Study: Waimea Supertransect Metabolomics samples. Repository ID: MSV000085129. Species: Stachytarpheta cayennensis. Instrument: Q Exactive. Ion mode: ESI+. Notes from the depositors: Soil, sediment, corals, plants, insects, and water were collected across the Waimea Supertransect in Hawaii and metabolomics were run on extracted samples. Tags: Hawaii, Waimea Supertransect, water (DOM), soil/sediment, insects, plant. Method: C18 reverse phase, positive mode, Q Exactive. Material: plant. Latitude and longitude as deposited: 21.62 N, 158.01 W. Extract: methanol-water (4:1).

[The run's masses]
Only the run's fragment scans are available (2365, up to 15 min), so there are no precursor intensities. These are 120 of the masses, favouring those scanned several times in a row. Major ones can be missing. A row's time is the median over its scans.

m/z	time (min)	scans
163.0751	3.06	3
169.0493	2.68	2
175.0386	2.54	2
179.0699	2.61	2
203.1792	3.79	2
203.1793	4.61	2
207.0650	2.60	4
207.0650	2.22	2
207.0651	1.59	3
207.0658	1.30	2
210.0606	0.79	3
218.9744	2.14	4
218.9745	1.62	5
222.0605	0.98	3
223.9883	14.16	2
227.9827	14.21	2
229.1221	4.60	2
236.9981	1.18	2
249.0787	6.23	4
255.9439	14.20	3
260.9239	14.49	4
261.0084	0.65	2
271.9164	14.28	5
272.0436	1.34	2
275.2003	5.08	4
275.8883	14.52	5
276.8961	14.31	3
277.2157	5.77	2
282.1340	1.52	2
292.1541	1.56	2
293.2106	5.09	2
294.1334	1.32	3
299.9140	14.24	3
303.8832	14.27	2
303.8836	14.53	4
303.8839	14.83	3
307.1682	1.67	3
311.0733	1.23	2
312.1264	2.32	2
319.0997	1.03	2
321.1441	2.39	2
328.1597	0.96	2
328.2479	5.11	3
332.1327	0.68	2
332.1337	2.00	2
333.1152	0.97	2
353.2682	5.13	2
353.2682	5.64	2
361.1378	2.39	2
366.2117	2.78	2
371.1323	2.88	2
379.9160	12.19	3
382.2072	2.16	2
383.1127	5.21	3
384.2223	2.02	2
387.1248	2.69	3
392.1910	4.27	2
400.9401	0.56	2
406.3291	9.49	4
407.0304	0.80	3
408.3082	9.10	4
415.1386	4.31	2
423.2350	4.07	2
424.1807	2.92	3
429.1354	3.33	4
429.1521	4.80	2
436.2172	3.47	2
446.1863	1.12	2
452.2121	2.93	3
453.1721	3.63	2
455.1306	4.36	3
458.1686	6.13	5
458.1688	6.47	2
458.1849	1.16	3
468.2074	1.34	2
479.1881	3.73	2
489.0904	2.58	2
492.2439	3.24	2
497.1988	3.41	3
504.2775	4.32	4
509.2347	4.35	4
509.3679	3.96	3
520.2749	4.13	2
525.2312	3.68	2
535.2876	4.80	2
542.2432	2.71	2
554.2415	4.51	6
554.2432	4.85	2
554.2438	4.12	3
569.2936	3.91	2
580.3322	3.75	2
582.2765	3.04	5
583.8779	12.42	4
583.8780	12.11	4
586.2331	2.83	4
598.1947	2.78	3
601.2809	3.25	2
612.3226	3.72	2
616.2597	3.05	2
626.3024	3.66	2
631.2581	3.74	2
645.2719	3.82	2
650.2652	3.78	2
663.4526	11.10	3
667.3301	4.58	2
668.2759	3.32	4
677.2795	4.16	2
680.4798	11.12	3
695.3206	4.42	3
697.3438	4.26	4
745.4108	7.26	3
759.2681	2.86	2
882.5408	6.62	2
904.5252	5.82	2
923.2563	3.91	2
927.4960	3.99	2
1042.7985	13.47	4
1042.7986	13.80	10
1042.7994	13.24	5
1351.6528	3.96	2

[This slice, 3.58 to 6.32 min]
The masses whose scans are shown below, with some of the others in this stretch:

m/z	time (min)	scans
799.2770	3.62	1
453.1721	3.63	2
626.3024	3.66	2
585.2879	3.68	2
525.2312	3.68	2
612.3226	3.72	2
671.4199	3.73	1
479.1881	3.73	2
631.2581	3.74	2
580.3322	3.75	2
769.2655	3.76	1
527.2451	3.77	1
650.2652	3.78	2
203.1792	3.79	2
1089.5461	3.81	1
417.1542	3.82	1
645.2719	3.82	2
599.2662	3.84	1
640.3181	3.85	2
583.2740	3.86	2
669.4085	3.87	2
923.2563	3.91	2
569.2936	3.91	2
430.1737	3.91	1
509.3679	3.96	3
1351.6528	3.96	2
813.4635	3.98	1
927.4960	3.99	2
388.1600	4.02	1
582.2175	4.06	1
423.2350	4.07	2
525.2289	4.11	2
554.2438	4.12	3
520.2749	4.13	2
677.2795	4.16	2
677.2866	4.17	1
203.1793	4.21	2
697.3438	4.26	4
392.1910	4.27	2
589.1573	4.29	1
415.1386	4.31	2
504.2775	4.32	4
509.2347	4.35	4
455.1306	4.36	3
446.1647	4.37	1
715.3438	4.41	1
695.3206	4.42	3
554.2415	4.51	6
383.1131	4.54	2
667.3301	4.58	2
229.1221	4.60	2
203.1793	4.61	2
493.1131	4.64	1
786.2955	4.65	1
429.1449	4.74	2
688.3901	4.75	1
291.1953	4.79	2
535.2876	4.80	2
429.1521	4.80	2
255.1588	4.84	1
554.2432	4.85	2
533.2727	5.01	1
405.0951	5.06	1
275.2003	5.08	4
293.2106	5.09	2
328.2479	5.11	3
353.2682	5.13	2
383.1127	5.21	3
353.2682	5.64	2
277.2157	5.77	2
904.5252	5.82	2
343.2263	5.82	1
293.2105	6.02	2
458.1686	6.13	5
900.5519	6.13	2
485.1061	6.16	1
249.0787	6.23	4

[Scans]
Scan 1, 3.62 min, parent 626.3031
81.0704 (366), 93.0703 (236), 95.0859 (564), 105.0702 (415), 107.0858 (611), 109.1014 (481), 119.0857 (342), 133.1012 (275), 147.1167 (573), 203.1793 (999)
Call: C27H48NO15+; most likely C27H44O15 as [M+NH4]+. No structure assigned.
Peak formulas, by exact mass:
- 203.1793 = C15H23+
- 147.1167 = C11H15+
- 133.1012 = C10H13+
- 119.0857 = C9H11+
- 109.1014 = C8H13+
- 107.0858 = C8H11+
- 105.0702 = C8H9+
- 95.0859 = C7H11+
- 93.0703 = C7H9+
- 81.0704 = C6H9+

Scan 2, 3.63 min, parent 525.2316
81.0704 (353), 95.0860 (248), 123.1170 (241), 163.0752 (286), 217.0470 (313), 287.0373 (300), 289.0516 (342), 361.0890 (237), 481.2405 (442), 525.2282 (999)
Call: Tentative composition C24H38NaO11+. This scan alone may not settle the call.
Peak formulas, by exact mass:
- 525.2282 = C24H38NaO11+ (precursor)
- 481.2405 = C23H38NaO9+ (CO2 lost)
- 287.0373 = C9H12NaO9+
- 217.0470 = C10H10NaO4+
- 163.0752 = C10H11O2+
- 123.1170 = C9H15+
- 95.0860 = C7H11+
- 81.0704 = C6H9+

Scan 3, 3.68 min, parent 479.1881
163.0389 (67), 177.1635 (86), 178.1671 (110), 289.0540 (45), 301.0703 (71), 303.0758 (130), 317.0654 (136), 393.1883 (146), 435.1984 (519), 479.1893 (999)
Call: C22H32NaO10+; most likely C22H32O10 as [M+Na]+. No structure assigned.
Peak formulas, by exact mass:
- 479.1893 = C22H32NaO10+ (precursor)
- 435.1984 = C21H32NaO8+ (CO2 lost)
- 393.1883 = C19H30NaO7+ (C3H2O3 lost)
- 289.0540 = C9H14NaO9+
- 177.1635 = C13H21+
- 163.0389 = C9H7O3+

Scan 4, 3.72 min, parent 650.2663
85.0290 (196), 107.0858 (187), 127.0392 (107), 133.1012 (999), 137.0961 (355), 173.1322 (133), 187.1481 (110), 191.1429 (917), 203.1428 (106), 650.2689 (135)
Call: C28H44NO16+; most likely C28H40O16 as [M+NH4]+. No structure assigned. This scan alone may not settle the call.
Peak formulas, by exact mass:
- 650.2689 = C28H44NO16+ (precursor)
- 203.1428 = C14H19O+
- 191.1429 = C13H19O+
- 187.1481 = C14H19+
- 173.1322 = C13H17+
- 137.0961 = C9H13O+
- 133.1012 = C10H13+
- 127.0392 = C6H7O3+
- 107.0858 = C8H11+
- 85.0290 = C4H5O2+

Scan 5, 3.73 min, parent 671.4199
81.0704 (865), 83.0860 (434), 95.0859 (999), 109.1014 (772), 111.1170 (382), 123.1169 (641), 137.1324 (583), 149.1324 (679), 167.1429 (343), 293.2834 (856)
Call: The ion is C32H63O14+.
Peak formulas, by exact mass:
- 293.2834 = C20H37O+
- 167.1429 = C11H19O+
- 149.1324 = C11H17+
- 137.1324 = C10H17+
- 123.1169 = C9H15+
- 111.1170 = C8H15+
- 109.1014 = C8H13+
- 95.0859 = C7H11+
- 83.0860 = C6H11+
- 81.0704 = C6H9+

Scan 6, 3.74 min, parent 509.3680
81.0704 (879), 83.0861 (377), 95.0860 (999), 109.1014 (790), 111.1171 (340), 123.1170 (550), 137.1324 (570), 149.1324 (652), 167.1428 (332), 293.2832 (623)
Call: Tentative composition C26H53O9+.
Peak formulas, by exact mass:
- 167.1428 = C11H19O+
- 149.1324 = C11H17+
- 137.1324 = C10H17+
- 123.1170 = C9H15+
- 111.1171 = C8H15+
- 109.1014 = C8H13+
- 95.0860 = C7H11+
- 83.0861 = C6H11+
- 81.0704 = C6H9+

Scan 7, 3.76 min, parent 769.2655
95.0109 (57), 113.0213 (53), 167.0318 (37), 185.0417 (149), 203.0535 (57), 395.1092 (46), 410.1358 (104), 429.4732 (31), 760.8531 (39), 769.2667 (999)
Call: C37H46NaO16+; most likely C37H46O16 as [M+Na]+. No structure assigned. This scan alone may not settle the call.
Peak formulas, by exact mass:
- 769.2667 = C37H46NaO16+ (precursor)
- 410.1358 = C23H22O7+•
- 203.0535 = C6H12NaO6+
- 185.0417 = C6H10NaO5+
- 167.0318 = C6H8NaO4+
- 113.0213 = C3H6NaO3+
- 95.0109 = C3H4NaO2+

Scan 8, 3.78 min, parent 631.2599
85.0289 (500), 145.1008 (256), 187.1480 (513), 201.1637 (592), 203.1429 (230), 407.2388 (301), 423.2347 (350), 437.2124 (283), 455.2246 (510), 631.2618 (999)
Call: Comes out with scan 1, and together they fit one molecule, C27H44O15, as [M+NH4]+ there and [M+Na]+ here. Going by this scan only: Low-mass fragments fit 85.0289 C4H5O2+.

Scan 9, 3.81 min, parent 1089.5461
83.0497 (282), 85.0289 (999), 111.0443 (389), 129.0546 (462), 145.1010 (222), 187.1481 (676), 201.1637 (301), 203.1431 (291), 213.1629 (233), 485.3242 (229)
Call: The ion is C53H85O23+.
Peak formulas, by exact mass:
- 203.1431 = C14H19O+
- 201.1637 = C15H21+
- 187.1481 = C14H19+
- 145.1010 = C11H13+
- 129.0546 = C6H9O3+
- 111.0443 = C6H7O2+
- 85.0289 = C4H5O2+
- 83.0497 = C5H7O+

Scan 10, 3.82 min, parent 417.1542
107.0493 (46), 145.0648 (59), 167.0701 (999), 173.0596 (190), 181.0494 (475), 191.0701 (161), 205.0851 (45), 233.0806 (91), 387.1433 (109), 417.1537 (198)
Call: Tentatively Ciwujiatone, COc1cc(C(=O)C2COC(c3cc(OC)c(O)c(OC)c3)C2CO)cc(OC)c1O (C22H26O9, [M+H-H2O]+). Class: Furanoid lignans.
Peak formulas, by exact mass:
- 417.1537 = C22H25O8+ (precursor)
- 387.1433 = C21H23O7+ (CH2O lost)
- 233.0806 = C13H13O4+
- 191.0701 = C11H11O3+
- 181.0494 = C9H9O4+
- 173.0596 = C11H9O2+
- 167.0701 = C9H11O3+
- 145.0648 = C10H9O+
- 107.0493 = C7H7O+
Structure candidates for C22H26O9 [M+H-H2O]+, most likely first:
- 59% Ciwujiatone, COc1cc(C(=O)C2COC(c3cc(OC)c(O)c(OC)c3)C2CO)cc(OC)c1O
- 3% COc1cc(C2OCC3C2COC3(O)c2cc(OC)c(O)c(OC)c2)cc(OC)c1O (in silico)
- 38% other

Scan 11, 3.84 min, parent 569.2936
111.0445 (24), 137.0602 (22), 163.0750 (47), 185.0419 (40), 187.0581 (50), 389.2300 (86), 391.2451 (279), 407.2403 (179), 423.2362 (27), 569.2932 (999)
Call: C27H46NaO11+; most likely C27H46O11 as [M+Na]+. No structure assigned.
Peak formulas, by exact mass:
- 569.2932 = C27H46NaO11+ (precursor)
- 423.2362 = C21H36NaO7+
- 407.2403 = C21H36NaO6+
- 391.2451 = C21H36NaO5+
- 389.2300 = C21H34NaO5+
- 187.0581 = C6H12NaO5+
- 185.0419 = C6H10NaO5+
- 163.0750 = C10H11O2+
- 137.0602 = C8H9O2+
- 111.0445 = C6H7O2+

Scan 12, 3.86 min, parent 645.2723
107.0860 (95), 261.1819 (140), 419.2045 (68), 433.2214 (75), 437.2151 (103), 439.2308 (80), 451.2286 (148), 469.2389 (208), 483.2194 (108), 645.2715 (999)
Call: C28H46NaO15+; most likely C28H46O15 as [M+Na]+. No structure assigned.
Peak formulas, by exact mass:
- 645.2715 = C28H46NaO15+ (precursor)
- 483.2194 = C22H36NaO10+
- 439.2308 = C21H36NaO8+
- 437.2151 = C21H34NaO8+
- 433.2214 = C22H34NaO7+
- 419.2045 = C21H32NaO7+
- 261.1819 = C15H26NaO2+
- 107.0860 = C8H11+

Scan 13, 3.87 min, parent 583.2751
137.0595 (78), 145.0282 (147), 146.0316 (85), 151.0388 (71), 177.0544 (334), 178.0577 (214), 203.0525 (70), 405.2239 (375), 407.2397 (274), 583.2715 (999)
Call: Low-mass fragments fit 151.0388 C8H7O3+.

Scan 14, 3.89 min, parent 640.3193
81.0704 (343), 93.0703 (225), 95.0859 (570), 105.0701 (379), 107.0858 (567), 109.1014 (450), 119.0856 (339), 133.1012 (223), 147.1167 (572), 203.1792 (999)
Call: Appears at about the same time as scan 12, and together they fit one molecule, C28H46O15, as [M+Na]+ there and [M+NH4]+ here. Without that clue: Low-mass fragments fit 147.1167 C11H15+, 133.1012 C10H13+, 119.0856 C9H11+, 109.1014 C8H13+, 107.0858 C8H11+, 105.0701 C8H9+, 95.0859 C7H11+, 93.0703 C7H9+, 81.0704 C6H9+.

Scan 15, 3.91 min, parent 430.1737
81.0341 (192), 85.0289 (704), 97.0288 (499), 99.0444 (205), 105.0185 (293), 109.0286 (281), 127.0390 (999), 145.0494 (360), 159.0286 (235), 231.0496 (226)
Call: Tentative formulas, best first: C16H32NO10S+, score 0.89. Under C16H32NO10S+: assigned product ions: 231.0496 C9H11O7+, 159.0286 C6H7O5+, 145.0494 C6H9O4+, 127.0390 C6H7O3+, 109.0286 C6H5O2+, 105.0185 C3H5O4+, 99.0444 C5H7O2+, 97.0288 C5H5O2+, 85.0289 C4H5O2+, 81.0341 C5H5O+.

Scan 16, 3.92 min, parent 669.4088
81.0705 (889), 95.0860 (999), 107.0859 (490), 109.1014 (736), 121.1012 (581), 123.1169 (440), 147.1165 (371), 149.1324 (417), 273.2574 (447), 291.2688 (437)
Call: Low-mass fragments fit 149.1324 C11H17+, 147.1165 C11H15+, 123.1169 C9H15+, 121.1012 C9H13+, 109.1014 C8H13+, 107.0859 C8H11+, 95.0860 C7H11+.

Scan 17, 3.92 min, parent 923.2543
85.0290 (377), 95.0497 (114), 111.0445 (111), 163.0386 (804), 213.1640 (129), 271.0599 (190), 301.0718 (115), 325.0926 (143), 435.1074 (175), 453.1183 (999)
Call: Low-mass fragments fit 111.0445 C6H7O2+, 95.0497 C6H7O+, 85.0290 C4H5O2+.

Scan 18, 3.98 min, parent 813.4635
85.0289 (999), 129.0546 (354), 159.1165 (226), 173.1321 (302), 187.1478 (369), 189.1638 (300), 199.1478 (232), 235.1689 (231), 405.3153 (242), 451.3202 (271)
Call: Tentative composition C42H69O15+. Class: Prenol lipids.
Peak formulas, by exact mass:
- 451.3202 = C30H43O3+
- 405.3153 = C29H41O+
- 235.1689 = C15H23O2+
- 199.1478 = C15H19+
- 189.1638 = C14H21+
- 187.1478 = C14H19+
- 173.1321 = C13H17+
- 159.1165 = C12H15+
- 129.0546 = C6H9O3+
- 85.0289 = C4H5O2+

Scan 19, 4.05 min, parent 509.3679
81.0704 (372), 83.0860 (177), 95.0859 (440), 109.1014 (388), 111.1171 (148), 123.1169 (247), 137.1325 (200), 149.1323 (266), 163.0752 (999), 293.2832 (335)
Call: Tentative formulas, best first: C26H53O9+, score 0.71. The first would be C26H52O9 as [M+H]+. Under C26H53O9+: assigned ions: 163.0752 C10H11O2+, 149.1323 C11H17+, 137.1325 C10H17+, 123.1169 C9H15+, 111.1171 C8H15+, 109.1014 C8H13+, 95.0859 C7H11+, 83.0860 C6H11+, 81.0704 C6H9+.

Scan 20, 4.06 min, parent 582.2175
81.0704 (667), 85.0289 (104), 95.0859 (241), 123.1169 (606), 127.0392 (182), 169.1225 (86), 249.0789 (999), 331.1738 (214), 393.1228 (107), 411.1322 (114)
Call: Low-mass fragments fit 169.1225 C10H17O2+, 127.0392 C6H7O3+, 123.1169 C9H15+, 95.0859 C7H11+, 85.0289 C4H5O2+, 81.0704 C6H9+.

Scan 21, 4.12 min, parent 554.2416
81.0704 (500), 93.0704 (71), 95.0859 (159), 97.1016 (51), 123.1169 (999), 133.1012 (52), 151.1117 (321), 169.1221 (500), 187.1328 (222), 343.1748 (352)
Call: Tentative formulas, best first: C27H40NO9S+, score 0.67. Under C27H40NO9S+: assigned ions: 343.1748 C17H27O7+, 187.1328 C10H19O3+, 169.1221 C10H17O2+, 151.1117 C10H15O+, 133.1012 C10H13+, 123.1169 C9H15+, 97.1016 C7H13+, 95.0859 C7H11+, 93.0704 C7H9+, 81.0704 C6H9+.

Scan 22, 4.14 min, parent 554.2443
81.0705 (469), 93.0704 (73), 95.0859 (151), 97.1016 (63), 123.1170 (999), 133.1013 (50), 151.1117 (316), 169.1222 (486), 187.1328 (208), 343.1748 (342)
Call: Tentative formulas, best first: C23H40NO14+, score 0.78. The first would be C23H36O14 as [M+NH4]+. Under C23H40NO14+: fragments: 343.1748 C17H27O7+, 187.1328 C10H19O3+, 169.1222 C10H17O2+, 151.1117 C10H15O+, 133.1013 C10H13+, 123.1170 C9H15+, 97.1016 C7H13+, 95.0859 C7H11+, 93.0704 C7H9+, 81.0705 C6H9+.

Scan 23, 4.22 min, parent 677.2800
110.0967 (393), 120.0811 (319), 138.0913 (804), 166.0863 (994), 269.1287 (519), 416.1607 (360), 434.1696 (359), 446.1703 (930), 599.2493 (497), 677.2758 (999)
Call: Low-mass fragments fit 138.0913 C8H12NO+, 120.0811 C8H10N+, 110.0967 C7H12N+.

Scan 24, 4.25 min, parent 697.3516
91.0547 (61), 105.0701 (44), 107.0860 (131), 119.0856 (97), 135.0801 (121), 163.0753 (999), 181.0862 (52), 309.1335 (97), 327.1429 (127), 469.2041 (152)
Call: Low-mass fragments fit 135.0801 C9H11O+, 119.0856 C9H11+, 107.0860 C8H11+, 91.0547 C7H7+.

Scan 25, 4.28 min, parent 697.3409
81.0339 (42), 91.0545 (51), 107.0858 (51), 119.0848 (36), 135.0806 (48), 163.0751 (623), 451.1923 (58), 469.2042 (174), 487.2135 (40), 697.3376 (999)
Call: Tentatively the lipid MGDG 24:4;O4 (C33H54O14, [M+Na]+). Another ion of the same compound would help confirm this.
Peak formulas, by exact mass:
- 697.3376 = C33H54NaO14+ (precursor)
- 469.2042 = C21H34NaO10+
- 163.0751 = C10H11O2+
- 135.0806 = C9H11O+
- 119.0848 = C9H11+
- 107.0858 = C8H11+
- 91.0545 = C7H7+
- 81.0339 = C5H5O+

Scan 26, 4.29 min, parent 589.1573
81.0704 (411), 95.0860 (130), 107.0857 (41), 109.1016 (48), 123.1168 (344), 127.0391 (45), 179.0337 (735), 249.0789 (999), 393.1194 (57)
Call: Low-mass fragments fit 123.1168 C9H15+, 95.0860 C7H11+, 81.0704 C6H9+.

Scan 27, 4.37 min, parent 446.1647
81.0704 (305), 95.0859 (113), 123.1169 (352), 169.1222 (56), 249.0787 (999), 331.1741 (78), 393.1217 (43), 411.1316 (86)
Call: Tentative formulas, best first: C19H28NO11+, score 0.78. The first would be C19H24O11 as [M+NH4]+. Under C19H28NO11+: fragments: 169.1222 C10H17O2+, 123.1169 C9H15+, 95.0859 C7H11+, 81.0704 C6H9+.

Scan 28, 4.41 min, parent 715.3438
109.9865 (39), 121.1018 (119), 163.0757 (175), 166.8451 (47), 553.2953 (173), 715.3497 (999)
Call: Tentative formulas, best first: C40H52NaO10+, score 0.14. Low-mass fragments fit 121.1018 C9H13+.

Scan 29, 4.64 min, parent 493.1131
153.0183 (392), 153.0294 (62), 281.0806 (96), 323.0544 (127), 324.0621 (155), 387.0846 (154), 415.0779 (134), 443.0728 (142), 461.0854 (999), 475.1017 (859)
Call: The ion is C26H21O10+.

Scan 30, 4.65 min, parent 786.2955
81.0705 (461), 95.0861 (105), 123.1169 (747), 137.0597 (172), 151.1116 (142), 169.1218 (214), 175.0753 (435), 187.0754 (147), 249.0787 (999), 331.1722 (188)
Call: Low-mass fragments fit 151.1116 C10H15O+, 123.1169 C9H15+, 81.0705 C6H9+.

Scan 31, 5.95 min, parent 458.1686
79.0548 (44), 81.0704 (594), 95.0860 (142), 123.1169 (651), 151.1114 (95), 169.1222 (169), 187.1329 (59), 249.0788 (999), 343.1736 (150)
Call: Tentative formulas, best first: C20H29ClN3O7+, score 0.09. Low-mass fragments fit 169.1222 C10H17O2+, 151.1114 C10H15O+, 123.1169 C9H15+, 95.0860 C7H11+, 81.0704 C6H9+.

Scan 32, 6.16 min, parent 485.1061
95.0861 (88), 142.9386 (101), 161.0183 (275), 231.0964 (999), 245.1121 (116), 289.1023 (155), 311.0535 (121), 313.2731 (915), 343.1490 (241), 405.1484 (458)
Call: Low-mass fragments fit 95.0861 C7H11+.

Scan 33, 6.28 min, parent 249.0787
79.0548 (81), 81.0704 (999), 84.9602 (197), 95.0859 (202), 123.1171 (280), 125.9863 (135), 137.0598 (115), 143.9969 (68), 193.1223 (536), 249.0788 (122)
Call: Low-mass fragments fit 123.1171 C9H15+, 95.0859 C7H11+, 81.0704 C6H9+.

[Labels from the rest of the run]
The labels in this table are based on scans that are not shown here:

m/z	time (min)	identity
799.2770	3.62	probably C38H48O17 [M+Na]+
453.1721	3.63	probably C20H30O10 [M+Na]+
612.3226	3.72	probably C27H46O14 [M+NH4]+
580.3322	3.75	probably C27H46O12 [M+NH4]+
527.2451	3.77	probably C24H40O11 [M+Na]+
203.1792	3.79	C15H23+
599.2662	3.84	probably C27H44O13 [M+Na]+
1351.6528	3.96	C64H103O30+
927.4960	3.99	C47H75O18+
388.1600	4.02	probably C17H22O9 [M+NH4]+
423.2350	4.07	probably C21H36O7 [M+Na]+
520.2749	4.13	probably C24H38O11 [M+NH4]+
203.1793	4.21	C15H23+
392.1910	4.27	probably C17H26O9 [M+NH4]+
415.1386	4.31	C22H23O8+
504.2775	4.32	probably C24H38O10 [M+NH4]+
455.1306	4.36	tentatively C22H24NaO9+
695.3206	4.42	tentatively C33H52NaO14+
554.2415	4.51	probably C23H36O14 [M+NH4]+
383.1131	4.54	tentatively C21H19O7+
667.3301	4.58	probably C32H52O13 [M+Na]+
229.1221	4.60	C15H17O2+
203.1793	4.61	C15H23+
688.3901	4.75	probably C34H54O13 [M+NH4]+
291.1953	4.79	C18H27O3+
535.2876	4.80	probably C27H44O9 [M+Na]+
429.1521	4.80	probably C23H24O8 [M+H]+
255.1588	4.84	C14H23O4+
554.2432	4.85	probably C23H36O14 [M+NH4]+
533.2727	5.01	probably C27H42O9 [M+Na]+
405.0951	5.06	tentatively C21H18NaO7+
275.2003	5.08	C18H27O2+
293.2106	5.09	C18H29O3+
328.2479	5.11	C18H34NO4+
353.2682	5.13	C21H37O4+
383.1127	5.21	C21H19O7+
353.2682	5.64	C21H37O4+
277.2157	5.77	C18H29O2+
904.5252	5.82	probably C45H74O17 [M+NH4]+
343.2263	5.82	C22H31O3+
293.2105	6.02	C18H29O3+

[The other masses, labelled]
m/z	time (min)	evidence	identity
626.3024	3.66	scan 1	probably C27H44O15 [M+NH4]+
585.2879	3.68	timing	probably [M+Na]+ of the molecule that gives 580.3322 (C27H46O12)
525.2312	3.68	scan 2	tentatively C24H38NaO11+
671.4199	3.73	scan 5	C32H63O14+
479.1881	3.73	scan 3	probably C22H32O10 [M+Na]+
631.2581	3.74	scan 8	no label
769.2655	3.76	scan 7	probably C37H46O16 [M+Na]+
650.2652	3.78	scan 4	probably C28H40O16 [M+NH4]+
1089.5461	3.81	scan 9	C53H85O23+
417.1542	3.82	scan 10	tentatively Ciwujiatone, C22H26O9 [M+H-H2O]+
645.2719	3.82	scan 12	probably C28H46O15 [M+Na]+
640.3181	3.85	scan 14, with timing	probably [M+NH4]+ of the molecule that gives 645.2719 (C28H46O15)
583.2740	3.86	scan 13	no label
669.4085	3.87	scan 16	no label
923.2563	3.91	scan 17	no label
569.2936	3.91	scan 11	probably C27H46O11 [M+Na]+
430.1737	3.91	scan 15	no label
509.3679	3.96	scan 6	tentatively C26H53O9+
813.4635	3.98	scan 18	tentatively C42H69O15+
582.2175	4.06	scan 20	no label
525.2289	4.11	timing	probably [M+Na]+ of the molecule that gives 520.2749 (C24H38O11)
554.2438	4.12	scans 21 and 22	no label
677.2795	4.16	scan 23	no label
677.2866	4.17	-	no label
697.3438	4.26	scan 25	tentatively MGDG 24:4;O4, C33H54O14 [M+Na]+
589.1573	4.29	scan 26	no label
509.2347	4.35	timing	probably [M+Na]+ of the molecule that gives 504.2775 (C24H38O10)
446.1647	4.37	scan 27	no label
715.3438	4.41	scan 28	no label
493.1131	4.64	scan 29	probably C26H21O10+
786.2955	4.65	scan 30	no label
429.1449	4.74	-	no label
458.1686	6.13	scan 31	no label
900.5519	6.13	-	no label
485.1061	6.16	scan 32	no label
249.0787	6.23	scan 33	no label

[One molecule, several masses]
- At 3.75 min, 2 masses probably come from one molecule, C27H46O12: 580.3322 [M+NH4]+ and 585.2879 [M+Na]+.
- At 3.82 min, 2 masses probably come from one molecule, C28H46O15: 645.2719 [M+Na]+ and 640.3181 [M+NH4]+.
- At 4.13 min, 2 masses probably come from one molecule, C24H38O11: 520.2749 [M+NH4]+ and 525.2289 [M+Na]+.
- At 4.32 min, 2 masses probably come from one molecule, C24H38O10: 504.2775 [M+NH4]+ and 509.2347 [M+Na]+.